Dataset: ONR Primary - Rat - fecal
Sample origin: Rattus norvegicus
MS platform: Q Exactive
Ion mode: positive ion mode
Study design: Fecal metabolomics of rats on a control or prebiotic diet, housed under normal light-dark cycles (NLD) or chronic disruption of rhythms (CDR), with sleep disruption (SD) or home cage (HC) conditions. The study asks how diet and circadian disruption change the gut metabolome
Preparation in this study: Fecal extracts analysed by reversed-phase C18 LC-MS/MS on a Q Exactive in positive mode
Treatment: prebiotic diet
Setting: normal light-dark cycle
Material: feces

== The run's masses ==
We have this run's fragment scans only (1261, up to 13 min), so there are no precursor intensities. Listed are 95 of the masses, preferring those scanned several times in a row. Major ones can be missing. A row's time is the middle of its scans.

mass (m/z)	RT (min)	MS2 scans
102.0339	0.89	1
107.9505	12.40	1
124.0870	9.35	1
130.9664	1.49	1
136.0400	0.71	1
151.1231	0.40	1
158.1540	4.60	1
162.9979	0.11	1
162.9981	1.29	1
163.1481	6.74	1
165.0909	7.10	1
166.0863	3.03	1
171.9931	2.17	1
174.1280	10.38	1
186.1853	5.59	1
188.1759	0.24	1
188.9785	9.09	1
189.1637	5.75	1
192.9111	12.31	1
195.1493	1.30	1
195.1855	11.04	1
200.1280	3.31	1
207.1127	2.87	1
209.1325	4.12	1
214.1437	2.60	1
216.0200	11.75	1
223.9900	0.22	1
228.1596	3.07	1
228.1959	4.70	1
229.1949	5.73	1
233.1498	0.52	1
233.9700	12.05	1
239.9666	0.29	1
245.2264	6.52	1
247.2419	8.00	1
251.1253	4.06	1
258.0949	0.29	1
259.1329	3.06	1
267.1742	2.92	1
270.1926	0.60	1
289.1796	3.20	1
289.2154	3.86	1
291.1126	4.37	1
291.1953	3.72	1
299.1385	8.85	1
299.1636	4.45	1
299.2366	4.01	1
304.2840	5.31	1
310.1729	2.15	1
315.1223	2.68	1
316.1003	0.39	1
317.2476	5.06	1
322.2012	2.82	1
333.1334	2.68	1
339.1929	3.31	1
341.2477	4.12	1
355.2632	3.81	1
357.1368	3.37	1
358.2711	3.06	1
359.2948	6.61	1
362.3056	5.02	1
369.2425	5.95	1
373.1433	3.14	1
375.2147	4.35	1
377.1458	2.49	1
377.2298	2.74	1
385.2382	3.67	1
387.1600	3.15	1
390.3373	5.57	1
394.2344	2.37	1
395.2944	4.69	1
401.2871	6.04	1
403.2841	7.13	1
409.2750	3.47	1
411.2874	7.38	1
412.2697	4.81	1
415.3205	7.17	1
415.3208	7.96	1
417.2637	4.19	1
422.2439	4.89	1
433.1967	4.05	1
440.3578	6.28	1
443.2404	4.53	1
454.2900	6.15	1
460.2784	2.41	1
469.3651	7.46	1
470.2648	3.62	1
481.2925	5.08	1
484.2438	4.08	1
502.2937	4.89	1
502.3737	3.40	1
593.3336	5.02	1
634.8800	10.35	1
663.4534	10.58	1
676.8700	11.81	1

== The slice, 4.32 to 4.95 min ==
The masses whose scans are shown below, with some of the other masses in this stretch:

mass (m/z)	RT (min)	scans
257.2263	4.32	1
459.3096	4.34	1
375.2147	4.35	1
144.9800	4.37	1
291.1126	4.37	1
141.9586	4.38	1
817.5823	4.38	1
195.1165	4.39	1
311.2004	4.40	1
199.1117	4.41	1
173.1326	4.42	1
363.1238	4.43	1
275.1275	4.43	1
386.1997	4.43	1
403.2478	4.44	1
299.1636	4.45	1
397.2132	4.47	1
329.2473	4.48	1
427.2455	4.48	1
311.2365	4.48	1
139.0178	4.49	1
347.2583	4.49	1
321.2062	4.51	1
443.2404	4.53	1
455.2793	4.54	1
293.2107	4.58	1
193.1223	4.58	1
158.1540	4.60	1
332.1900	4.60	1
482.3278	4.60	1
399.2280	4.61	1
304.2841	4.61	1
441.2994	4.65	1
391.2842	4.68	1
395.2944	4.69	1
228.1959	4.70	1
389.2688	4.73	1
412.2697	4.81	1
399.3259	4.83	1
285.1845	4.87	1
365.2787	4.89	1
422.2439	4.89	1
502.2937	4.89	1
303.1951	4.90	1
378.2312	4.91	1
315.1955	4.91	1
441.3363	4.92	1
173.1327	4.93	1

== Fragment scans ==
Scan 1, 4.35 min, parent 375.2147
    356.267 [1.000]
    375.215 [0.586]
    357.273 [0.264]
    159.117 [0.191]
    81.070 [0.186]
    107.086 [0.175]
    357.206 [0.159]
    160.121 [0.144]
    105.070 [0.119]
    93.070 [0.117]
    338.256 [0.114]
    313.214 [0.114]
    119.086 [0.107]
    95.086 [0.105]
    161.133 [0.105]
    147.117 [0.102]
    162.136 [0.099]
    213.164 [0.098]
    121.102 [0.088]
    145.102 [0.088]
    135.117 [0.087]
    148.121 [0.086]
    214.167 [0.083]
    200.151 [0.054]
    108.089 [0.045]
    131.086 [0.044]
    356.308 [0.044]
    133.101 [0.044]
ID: Ion C20H32NaO5+, likely [M+Na]+ of C20H32O5; structure open.

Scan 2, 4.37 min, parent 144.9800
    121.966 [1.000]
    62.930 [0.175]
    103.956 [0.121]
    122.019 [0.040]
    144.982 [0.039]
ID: Reads as inorganic or metal-containing ion.

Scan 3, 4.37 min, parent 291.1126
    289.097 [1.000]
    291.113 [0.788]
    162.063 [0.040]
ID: Tentative composition C18H15N2O2+. This scan alone may not settle the call.

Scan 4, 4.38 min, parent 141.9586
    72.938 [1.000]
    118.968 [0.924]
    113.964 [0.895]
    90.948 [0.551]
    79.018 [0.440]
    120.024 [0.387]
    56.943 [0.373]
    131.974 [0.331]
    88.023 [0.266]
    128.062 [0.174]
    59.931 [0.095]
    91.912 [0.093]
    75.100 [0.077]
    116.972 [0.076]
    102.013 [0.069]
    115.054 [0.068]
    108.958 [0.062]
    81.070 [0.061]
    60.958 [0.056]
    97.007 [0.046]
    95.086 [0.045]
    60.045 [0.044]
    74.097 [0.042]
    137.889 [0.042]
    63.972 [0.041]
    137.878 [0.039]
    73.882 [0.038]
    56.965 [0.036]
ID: Reads as inorganic or metal-containing ion.

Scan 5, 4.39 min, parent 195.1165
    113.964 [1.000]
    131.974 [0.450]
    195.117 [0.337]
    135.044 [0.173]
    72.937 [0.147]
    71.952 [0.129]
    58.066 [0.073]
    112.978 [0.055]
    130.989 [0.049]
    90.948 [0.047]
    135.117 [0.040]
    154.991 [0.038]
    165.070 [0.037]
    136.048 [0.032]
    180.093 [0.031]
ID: Tentative composition C15H15+. Another ion of the same compound would help confirm this. Much of the strong signal is not assigned to this ion.

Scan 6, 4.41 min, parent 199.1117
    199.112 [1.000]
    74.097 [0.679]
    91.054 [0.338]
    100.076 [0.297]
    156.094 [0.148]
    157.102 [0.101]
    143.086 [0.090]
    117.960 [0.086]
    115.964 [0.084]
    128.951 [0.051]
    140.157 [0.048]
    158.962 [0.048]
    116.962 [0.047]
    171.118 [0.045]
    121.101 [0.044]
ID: The ion is C14H15O+. This scan alone may not settle the call.

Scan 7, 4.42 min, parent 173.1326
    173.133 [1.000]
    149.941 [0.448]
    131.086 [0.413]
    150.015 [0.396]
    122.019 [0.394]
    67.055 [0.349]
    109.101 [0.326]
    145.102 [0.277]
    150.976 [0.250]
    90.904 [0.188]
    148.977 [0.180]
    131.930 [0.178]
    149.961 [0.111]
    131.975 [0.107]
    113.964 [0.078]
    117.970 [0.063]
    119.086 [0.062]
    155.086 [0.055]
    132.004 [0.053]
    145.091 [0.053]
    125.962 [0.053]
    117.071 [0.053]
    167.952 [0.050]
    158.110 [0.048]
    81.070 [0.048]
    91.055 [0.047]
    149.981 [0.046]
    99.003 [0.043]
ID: The ion is C13H17+.

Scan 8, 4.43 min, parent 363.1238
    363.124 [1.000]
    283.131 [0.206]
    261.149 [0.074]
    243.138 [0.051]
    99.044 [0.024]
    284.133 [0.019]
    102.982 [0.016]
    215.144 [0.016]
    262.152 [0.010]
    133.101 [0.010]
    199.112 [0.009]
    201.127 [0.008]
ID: Ion C17H24NaO5S+, likely [M+Na]+ of C17H24O5S; structure open. Another ion of the same compound would help confirm this.
Assigned peaks:
363.124 C17H24NaO5S+ precursor
283.131 C16H20NaO3+ (CH4O2S lost)
261.149 C16H21O3+ (CH3NaO2S lost)
243.138 C16H19O2+
215.144 C15H19O+ (C2H5NaO4S lost)
201.127 C14H17O+ (C3H7NaO4S lost)
199.112 C14H15O+
133.101 C10H13+
102.982 CH4NaO2S+
99.044 C5H7O2+

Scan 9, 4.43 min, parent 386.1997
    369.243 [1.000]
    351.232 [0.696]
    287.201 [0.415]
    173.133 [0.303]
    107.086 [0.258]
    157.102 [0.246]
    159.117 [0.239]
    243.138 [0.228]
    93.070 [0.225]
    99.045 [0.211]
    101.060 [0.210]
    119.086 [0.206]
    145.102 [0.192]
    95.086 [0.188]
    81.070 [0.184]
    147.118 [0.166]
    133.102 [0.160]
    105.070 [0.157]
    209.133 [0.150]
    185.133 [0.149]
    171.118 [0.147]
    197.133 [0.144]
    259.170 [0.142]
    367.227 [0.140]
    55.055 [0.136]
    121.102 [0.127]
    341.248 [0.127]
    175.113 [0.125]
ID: Fragments with one fitting formula: 173.133 C13H17+, 159.117 C12H15+, 157.102 C12H13+, 147.118 C11H15+, 145.102 C11H13+, 133.102 C10H13+, 121.102 C9H13+, 119.086 C9H11+, 107.086 C8H11+, 105.070 C8H9+, 101.060 C5H9O2+, 99.045 C5H7O2+, 95.086 C7H11+, 93.070 C7H9+, 81.070 C6H9+, 55.055 C4H7+.

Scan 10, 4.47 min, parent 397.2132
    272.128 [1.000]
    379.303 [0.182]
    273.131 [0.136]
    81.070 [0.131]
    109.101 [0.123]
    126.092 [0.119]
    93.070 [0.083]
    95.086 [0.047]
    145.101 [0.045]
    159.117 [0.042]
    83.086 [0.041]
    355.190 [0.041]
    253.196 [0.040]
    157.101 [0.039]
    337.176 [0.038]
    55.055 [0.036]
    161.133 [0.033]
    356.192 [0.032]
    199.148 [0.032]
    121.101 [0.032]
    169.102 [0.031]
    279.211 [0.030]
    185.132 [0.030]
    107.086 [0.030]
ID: Tentative composition C23H29N2O4+. This scan alone may not settle the call.
Assigned peaks:
355.190 C22H27O4+ (CH2N2 lost)
272.128 C16H18NO3+ (C7H11NO lost)
253.196 C19H25+ (C4H4N2O4 lost)
159.117 C12H15+
145.101 C11H13+
126.092 C7H12NO+
109.101 C8H13+
95.086 C7H11+
93.070 C7H9+
83.086 C6H11+
81.070 C6H9+

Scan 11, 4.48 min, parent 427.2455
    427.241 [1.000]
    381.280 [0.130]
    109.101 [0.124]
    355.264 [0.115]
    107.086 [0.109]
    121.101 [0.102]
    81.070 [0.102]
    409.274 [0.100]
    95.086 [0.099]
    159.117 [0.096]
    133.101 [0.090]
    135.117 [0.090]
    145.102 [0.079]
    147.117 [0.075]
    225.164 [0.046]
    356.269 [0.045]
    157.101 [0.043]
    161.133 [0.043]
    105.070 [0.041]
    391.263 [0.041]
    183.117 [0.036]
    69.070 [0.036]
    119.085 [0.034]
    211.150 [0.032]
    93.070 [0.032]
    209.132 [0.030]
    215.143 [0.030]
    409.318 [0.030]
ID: Fragments with one fitting formula: 161.133 C12H17+, 159.117 C12H15+, 157.101 C12H13+, 147.117 C11H15+, 145.102 C11H13+, 135.117 C10H15+, 133.101 C10H13+, 121.101 C9H13+, 119.085 C9H11+, 109.101 C8H13+, 107.086 C8H11+, 105.070 C8H9+, 95.086 C7H11+, 93.070 C7H9+, 81.070 C6H9+, 69.070 C5H9+.

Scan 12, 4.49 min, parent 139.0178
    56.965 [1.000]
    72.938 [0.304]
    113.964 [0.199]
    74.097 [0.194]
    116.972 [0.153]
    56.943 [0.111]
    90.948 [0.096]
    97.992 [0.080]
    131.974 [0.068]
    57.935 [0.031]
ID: Reads as inorganic or metal-containing ion.

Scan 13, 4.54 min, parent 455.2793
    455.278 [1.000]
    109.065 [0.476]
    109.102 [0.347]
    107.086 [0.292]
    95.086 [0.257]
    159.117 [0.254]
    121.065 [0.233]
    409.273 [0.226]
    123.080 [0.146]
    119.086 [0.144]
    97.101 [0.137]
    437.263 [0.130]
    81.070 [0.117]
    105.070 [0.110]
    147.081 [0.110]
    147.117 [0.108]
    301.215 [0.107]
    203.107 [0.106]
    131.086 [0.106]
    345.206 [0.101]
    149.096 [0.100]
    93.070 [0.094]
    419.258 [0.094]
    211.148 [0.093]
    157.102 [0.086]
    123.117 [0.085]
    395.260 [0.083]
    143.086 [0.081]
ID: The ion is C28H39O5+.
Assigned peaks:
455.278 C28H39O5+ precursor
419.258 C28H35O3+ (2 H2O lost)
409.273 C27H37O3+ (CH2O2 lost)
395.260 C26H35O3+ (C2H4O2 lost)
345.206 C21H29O4+ (C7H10O lost)
211.148 C16H19+
203.107 C13H15O2+
159.117 C12H15+
157.102 C12H13+
149.096 C10H13O+
147.117 C11H15+
147.081 C10H11O+
143.086 C11H11+
131.086 C10H11+
123.117 C9H15+
123.080 C8H11O+
121.065 C8H9O+
119.086 C9H11+
109.102 C8H13+
109.065 C7H9O+
107.086 C8H11+
105.070 C8H9+
97.101 C7H13+
95.086 C7H11+
93.070 C7H9+
81.070 C6H9+

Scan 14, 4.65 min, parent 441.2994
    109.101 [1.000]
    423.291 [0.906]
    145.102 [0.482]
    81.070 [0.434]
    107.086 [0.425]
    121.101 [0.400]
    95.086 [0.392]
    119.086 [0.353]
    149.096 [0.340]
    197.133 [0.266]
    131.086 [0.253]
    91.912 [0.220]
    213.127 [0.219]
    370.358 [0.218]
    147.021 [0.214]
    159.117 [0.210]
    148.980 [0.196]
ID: Tentative composition C28H41O4+.
Assigned peaks:
423.291 C28H39O3+ (H2O lost)
213.127 C15H17O+
197.133 C15H17+
159.117 C12H15+
149.096 C10H13O+
145.102 C11H13+
131.086 C10H11+
121.101 C9H13+
119.086 C9H11+
109.101 C8H13+
107.086 C8H11+
95.086 C7H11+
81.070 C6H9+

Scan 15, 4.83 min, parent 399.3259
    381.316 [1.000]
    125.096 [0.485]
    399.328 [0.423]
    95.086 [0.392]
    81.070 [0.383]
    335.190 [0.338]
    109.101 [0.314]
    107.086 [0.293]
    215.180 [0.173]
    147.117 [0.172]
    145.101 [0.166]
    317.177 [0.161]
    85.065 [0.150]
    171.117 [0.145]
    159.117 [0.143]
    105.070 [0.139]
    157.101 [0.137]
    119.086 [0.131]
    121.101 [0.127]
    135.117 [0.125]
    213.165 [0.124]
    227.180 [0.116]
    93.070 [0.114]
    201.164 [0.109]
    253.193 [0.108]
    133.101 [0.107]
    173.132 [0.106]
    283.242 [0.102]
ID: The ion is C27H43O2+. Likely class: Steroids and steroid derivatives.
Assigned peaks:
399.328 C27H43O2+ precursor
381.316 C27H41O+ (H2O lost)
283.242 C21H31+ (C6H12O2 lost)
227.180 C17H23+ (C10H20O2 lost)
215.180 C16H23+ (C11H20O2 lost)
213.165 C16H21+ (C11H22O2 lost)
201.164 C15H21+ (C12H22O2 lost)
173.132 C13H17+
171.117 C13H15+
159.117 C12H15+
157.101 C12H13+
147.117 C11H15+
145.101 C11H13+
135.117 C10H15+
133.101 C10H13+
125.096 C8H13O+
121.101 C9H13+
119.086 C9H11+
109.101 C8H13+
107.086 C8H11+
105.070 C8H9+
95.086 C7H11+
93.070 C7H9+
85.065 C5H9O+
81.070 C6H9+

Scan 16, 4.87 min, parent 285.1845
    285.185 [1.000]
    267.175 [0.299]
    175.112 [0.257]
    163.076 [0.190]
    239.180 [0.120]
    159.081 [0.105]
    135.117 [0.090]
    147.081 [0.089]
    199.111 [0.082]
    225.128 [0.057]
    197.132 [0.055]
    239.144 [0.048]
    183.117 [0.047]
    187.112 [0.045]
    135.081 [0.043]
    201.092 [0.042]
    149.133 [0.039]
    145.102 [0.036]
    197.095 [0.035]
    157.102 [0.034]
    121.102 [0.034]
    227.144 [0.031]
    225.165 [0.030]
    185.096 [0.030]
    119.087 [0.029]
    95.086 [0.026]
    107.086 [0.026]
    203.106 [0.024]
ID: The ion is C19H25O2+.
Assigned peaks:
285.185 C19H25O2+ precursor
267.175 C19H23O+ (H2O lost)
239.180 C18H23+ (CH2O2 lost)
239.144 C17H19O+ (C2H6O lost)
227.144 C16H19O+ (C3H6O lost)
225.165 C17H21+ (C2H4O2 lost)
225.128 C16H17O+ (C3H8O lost)
203.106 C13H15O2+ (C6H10 lost)
201.092 C13H13O2+ (C6H12 lost)
199.111 C14H15O+ (C5H10O lost)
197.132 C15H17+ (C4H8O2 lost)
187.112 C13H15O+ (C6H10O lost)
185.096 C13H13O+ (C6H12O lost)
183.117 C14H15+ (C5H10O2 lost)
175.112 C12H15O+ (C7H10O lost)
163.076 C10H11O2+ (C9H14 lost)
159.081 C11H11O+ (C8H14O lost)
157.102 C12H13+ (C7H12O2 lost)
149.133 C11H17+ (C8H8O2 lost)
147.081 C10H11O+ (C9H14O lost)
145.102 C11H13+ (C8H12O2 lost)
135.117 C10H15+ (C9H10O2 lost)
135.081 C9H11O+ (C10H14O lost)
121.102 C9H13+ (C10H12O2 lost)
119.087 C9H11+ (C10H14O2 lost)
107.086 C8H11+ (C11H14O2 lost)
95.086 C7H11+ (C12H14O2 lost)

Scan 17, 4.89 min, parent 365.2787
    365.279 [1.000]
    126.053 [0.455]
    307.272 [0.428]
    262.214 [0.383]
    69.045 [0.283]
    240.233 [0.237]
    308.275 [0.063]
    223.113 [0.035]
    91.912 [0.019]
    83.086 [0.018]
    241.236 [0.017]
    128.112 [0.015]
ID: Lauramidopropyl betaine, CCCCCCCCCCCC(=O)NCCC[N+](C)(C)CC(=O)[O-] or a close isomer (C19H38N2O3, [M+Na]+). Likely class: Carboxylic acids and derivatives.
Assigned peaks:
365.279 C19H38N2NaO3+ precursor
307.272 C17H36N2NaO+ (C2H2O2 lost)
262.214 C15H29NNaO+ (C4H9NO2 lost)
240.233 C15H30NO+ (C4H8NNaO2 lost)
126.053 C4H9NNaO2+
69.045 C3H5N2+

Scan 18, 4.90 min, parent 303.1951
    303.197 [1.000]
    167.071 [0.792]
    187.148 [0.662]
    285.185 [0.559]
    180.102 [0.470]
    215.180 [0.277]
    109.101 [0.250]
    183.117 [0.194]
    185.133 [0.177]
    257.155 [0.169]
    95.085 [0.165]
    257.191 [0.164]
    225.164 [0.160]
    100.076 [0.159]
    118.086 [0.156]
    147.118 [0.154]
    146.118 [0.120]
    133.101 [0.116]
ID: The ion is C19H27O3+.
Assigned peaks:
303.197 C19H27O3+ precursor
285.185 C19H25O2+ (H2O lost)
257.191 C18H25O+ (CH2O2 lost)
257.155 C17H21O2+ (C2H6O lost)
225.164 C17H21+ (C2H6O3 lost)
215.180 C16H23+ (C3H4O3 lost)
187.148 C14H19+ (C5H8O3 lost)
185.133 C14H17+ (C5H10O3 lost)
183.117 C14H15+ (C5H12O3 lost)
167.071 C9H11O3+ (C10H16 lost)
147.118 C11H15+ (C8H12O3 lost)
133.101 C10H13+ (C9H14O3 lost)
109.101 C8H13+ (C11H14O3 lost)
95.085 C7H11+

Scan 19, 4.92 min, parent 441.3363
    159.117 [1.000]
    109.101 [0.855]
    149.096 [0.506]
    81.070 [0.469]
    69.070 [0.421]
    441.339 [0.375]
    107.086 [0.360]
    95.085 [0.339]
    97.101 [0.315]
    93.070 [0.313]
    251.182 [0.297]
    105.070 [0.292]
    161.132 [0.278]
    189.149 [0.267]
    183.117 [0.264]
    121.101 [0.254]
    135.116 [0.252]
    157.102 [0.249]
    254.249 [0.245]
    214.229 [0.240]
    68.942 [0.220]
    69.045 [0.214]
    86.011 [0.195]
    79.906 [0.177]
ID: The ion is C29H45O3+. Likely class: Steroids and steroid derivatives.
Assigned peaks:
441.339 C29H45O3+ precursor
189.149 C10H21O3+
183.117 C14H15+
161.132 C12H17+
159.117 C12H15+
157.102 C12H13+
149.096 C10H13O+
135.116 C10H15+
121.101 C9H13+
109.101 C8H13+
107.086 C8H11+
105.070 C8H9+
97.101 C7H13+
95.085 C7H11+
93.070 C7H9+
81.070 C6H9+
69.070 C5H9+

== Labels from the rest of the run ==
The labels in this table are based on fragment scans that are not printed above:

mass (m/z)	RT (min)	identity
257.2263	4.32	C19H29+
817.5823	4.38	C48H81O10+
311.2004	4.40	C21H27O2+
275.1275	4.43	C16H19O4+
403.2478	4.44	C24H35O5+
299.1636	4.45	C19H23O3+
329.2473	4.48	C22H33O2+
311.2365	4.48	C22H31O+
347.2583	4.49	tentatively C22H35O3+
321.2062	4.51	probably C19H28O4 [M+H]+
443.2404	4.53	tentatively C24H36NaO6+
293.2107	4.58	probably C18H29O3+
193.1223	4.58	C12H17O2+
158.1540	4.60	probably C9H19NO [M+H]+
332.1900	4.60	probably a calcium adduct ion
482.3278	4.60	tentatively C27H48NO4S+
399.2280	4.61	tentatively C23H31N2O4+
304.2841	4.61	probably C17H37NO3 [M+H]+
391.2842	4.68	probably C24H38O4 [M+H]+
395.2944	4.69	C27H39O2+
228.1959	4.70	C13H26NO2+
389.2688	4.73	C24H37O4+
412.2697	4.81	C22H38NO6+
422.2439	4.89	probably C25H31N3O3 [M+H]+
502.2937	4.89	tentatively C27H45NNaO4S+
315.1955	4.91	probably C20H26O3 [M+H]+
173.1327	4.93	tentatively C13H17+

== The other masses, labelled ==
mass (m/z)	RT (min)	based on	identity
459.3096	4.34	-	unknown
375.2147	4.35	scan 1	probably C20H32O5 [M+Na]+
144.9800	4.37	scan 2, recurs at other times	probably an inorganic or metal-containing ion (perhaps background, or a peak's tail)
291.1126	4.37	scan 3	tentatively C18H15N2O2+
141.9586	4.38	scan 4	probably an inorganic or metal-containing ion
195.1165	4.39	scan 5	tentatively C15H15+ (the spectrum may be mixed)
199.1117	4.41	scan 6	probably C14H15O+
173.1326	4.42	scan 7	probably C13H17+
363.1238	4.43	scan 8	probably C17H24O5S [M+Na]+
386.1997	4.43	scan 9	unknown
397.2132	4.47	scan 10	tentatively C23H29N2O4+
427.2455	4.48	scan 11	unknown
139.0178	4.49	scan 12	probably an inorganic or metal-containing ion
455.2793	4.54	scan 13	C28H39O5+
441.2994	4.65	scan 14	tentatively C28H41O4+
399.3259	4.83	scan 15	C27H43O2+
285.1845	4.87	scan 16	C19H25O2+
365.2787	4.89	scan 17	Lauramidopropyl betaine or an isomer, C19H38N2O3 [M+Na]+, usually a lab contaminant
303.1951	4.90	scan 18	C19H27O3+
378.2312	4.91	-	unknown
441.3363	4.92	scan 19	C29H45O3+